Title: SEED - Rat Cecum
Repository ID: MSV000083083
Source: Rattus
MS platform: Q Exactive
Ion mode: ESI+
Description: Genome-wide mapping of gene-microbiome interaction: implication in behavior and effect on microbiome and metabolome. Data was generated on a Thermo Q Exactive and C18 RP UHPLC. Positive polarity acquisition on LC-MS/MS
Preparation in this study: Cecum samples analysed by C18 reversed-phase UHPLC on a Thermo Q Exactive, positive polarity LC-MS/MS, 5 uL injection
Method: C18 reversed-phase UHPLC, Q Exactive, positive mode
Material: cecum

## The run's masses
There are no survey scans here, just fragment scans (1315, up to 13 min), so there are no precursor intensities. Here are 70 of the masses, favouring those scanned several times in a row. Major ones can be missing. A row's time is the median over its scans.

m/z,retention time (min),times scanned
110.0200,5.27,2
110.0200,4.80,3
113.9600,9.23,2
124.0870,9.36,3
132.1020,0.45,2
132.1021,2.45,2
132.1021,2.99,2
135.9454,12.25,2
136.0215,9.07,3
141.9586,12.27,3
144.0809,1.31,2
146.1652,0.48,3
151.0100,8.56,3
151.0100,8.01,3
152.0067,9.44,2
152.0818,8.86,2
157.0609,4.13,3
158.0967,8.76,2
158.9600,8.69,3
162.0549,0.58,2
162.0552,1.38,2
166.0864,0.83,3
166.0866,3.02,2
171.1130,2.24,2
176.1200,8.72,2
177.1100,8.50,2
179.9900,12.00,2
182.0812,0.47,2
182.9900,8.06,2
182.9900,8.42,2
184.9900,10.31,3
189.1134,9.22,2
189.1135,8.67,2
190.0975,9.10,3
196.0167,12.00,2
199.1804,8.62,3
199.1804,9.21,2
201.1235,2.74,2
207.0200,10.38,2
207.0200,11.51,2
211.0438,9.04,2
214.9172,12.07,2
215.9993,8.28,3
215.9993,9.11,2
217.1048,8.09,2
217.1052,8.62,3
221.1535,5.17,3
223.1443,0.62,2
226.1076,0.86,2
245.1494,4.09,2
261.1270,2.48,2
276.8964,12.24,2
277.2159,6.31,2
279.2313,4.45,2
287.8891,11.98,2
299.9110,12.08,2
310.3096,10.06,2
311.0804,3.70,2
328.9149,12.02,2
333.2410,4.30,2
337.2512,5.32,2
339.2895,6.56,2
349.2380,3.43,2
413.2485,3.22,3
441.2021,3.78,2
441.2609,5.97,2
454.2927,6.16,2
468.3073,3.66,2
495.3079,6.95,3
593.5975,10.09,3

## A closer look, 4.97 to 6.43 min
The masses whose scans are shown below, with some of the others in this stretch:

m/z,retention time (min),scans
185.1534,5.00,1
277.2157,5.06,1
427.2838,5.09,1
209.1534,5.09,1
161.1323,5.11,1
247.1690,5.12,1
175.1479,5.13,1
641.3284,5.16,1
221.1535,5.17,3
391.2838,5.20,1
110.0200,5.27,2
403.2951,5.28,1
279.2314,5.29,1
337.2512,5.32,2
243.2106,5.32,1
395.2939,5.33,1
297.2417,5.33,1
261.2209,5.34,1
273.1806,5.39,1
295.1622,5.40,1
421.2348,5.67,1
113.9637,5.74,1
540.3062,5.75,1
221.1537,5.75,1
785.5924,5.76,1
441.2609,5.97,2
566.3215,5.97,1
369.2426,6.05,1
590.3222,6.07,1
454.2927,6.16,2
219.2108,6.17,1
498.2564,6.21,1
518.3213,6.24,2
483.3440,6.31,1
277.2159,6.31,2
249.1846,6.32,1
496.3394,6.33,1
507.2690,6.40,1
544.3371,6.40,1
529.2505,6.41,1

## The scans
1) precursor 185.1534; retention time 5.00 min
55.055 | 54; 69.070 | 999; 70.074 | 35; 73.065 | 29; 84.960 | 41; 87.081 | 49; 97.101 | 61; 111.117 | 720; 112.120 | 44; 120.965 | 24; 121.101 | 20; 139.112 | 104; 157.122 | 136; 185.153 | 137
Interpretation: Fragments: 157.122 C9H17O2+, 111.117 C8H15+, 69.070 C5H9+. Ion formula C11H21O2+; adduct and structure open.

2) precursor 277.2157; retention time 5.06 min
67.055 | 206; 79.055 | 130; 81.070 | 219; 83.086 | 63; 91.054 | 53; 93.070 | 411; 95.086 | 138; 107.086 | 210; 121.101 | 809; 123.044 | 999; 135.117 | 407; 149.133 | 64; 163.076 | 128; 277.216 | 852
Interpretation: Fragment formulas: 123.044 C7H7O2+, 121.101 C9H13+. Ion formula C18H29O2+; adduct and structure open.

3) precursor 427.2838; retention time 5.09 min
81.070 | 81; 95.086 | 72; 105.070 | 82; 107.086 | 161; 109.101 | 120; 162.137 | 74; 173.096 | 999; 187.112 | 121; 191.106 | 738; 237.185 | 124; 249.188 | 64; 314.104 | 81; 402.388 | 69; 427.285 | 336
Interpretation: Fragments: 191.106 C12H15O2+, 173.096 C12H13O+. Ion formula C27H39O4+; adduct and structure open.

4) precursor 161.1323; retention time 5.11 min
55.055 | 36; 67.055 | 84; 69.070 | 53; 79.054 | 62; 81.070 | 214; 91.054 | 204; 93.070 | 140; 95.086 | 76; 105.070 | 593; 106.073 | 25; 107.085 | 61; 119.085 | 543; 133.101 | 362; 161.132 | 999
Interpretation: Ion formula C12H17+; adduct and structure open.

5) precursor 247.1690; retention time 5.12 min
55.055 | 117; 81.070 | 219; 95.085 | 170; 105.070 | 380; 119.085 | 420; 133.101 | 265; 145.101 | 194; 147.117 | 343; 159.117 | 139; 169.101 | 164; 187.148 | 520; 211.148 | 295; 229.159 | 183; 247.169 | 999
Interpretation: Peaks explained: 187.148 C14H19+, 147.117 C11H15+, 119.085 C9H11+, 105.070 C8H9+. Ion formula C16H23O2+; adduct and structure open.

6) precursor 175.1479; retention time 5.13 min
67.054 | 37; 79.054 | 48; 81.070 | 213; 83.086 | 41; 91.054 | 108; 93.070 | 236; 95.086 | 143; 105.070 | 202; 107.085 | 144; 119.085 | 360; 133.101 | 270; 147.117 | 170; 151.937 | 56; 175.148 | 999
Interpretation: Ion formula C13H19+; adduct and structure open.

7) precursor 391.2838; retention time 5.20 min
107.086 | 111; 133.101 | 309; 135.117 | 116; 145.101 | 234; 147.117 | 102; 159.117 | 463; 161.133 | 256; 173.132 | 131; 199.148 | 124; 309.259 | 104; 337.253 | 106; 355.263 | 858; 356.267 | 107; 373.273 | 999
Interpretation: Assigned ions: 373.273 C24H37O3+, 355.263 C24H35O2+, 161.133 C12H17+, 159.117 C12H15+, 145.101 C11H13+, 133.101 C10H13+. Ion formula C24H39O4+; adduct and structure open.

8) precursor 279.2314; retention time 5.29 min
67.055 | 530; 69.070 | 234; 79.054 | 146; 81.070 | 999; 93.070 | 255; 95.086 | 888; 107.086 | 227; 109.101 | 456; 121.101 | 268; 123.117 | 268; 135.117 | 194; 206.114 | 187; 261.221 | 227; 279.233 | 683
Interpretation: Ion formula C18H31O2+; adduct and structure open. Likely class: Fatty Acyls.

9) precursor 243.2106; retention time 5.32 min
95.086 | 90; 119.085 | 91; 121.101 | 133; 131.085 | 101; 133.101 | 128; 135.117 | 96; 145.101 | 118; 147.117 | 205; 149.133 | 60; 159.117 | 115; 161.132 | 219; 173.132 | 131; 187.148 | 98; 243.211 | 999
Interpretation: Ion formula C18H27+; adduct and structure open.

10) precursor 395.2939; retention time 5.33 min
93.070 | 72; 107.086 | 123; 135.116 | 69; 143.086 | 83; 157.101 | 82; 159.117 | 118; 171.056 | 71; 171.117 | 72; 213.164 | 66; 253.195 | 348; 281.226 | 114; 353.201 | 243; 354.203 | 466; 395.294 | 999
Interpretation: Ion formula probably C27H39O2+.
Ranked candidates for C27H40O3 [M+H-H2O]+: Calcipotriol, C=C1C(=CC=C2CCCC3(C)C2CCC3C(C)C=CC(O)C2CC2)CC(O)CC1O (0.27) | something else (0.73)

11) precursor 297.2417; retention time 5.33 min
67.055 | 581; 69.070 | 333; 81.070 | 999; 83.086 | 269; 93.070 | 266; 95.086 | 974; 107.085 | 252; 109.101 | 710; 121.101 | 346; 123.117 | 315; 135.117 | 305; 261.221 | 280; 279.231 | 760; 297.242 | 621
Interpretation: Ion formula C18H33O3+; adduct and structure open.

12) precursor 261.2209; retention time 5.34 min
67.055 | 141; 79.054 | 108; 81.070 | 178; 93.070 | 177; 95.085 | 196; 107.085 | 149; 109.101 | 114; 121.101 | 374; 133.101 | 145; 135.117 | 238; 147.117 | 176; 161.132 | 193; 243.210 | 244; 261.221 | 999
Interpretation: Ion formula C18H29O+; adduct and structure open.

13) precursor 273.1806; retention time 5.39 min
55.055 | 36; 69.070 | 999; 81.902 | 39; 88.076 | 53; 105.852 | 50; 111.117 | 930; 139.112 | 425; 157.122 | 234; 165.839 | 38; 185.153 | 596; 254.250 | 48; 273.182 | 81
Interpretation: Fragments: 185.153 C11H21O2+, 157.122 C9H17O2+, 139.112 C9H15O+, 111.117 C8H15+, 88.076 C4H10NO+, 69.070 C5H9+. Ion formula probably C13H25N2O4+.

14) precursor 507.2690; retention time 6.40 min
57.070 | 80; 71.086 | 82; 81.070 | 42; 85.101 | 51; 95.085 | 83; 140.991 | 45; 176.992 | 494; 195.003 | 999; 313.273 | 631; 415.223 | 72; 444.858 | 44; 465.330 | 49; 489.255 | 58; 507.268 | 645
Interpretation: Assigned product ions: 313.273 C19H37O3+, 195.003 C3H9NaO6P+, 176.992 C3H7NaO5P+, 95.085 C7H11+, 71.086 C5H11+, 57.070 C4H9+. Lipid LPG 16:0 (C22H45O9P, [M+Na]+); chains and positions are not fixed.

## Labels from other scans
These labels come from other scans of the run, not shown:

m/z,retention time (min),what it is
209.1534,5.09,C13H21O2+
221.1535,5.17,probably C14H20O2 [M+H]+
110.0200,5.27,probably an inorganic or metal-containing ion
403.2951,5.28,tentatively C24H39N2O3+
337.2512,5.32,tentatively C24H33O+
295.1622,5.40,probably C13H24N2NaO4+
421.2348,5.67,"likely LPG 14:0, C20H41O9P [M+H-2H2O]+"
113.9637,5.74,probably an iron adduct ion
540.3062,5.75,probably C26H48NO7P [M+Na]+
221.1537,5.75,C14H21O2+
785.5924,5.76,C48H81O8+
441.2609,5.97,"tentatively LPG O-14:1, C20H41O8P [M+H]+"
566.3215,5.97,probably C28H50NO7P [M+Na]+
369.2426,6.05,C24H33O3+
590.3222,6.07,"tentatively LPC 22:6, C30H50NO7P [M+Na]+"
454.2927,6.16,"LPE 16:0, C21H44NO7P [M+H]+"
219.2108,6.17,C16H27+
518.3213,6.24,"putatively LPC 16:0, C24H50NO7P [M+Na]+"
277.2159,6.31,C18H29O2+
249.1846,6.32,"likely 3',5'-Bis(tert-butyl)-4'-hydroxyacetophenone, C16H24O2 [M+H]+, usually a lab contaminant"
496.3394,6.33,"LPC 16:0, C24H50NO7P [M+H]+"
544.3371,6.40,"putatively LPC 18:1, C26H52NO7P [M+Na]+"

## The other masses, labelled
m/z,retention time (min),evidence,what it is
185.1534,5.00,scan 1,C11H21O2+
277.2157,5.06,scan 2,C18H29O2+
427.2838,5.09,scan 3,C27H39O4+
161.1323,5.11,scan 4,C12H17+
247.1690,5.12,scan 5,C16H23O2+
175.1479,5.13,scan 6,C13H19+
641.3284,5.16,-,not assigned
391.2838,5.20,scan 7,C24H39O4+
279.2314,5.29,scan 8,C18H31O2+
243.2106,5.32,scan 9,C18H27+
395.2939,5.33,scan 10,tentatively C27H39O2+
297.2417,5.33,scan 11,C18H33O3+
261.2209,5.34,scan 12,C18H29O+
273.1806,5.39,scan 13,tentatively C13H25N2O4+
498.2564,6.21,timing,probably [M+2Na-H]+ of the molecule that gives 454.2927 (LPE 16:0)
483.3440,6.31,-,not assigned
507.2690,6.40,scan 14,"LPG 16:0, C22H45O9P [M+Na]+"
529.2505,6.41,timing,probably [M+2Na-H]+ of the molecule that gives 507.2690 (LPG 16:0)

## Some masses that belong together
- At 6.16 min, 2 masses probably come from one molecule, LPE 16:0 (C21H44NO7P): 454.2927 [M+H]+ and 498.2564 [M+2Na-H]+.
- At 6.40 min, 2 masses probably come from one molecule, LPG 16:0 (C22H45O9P): 507.2690 [M+Na]+ and 529.2505 [M+2Na-H]+.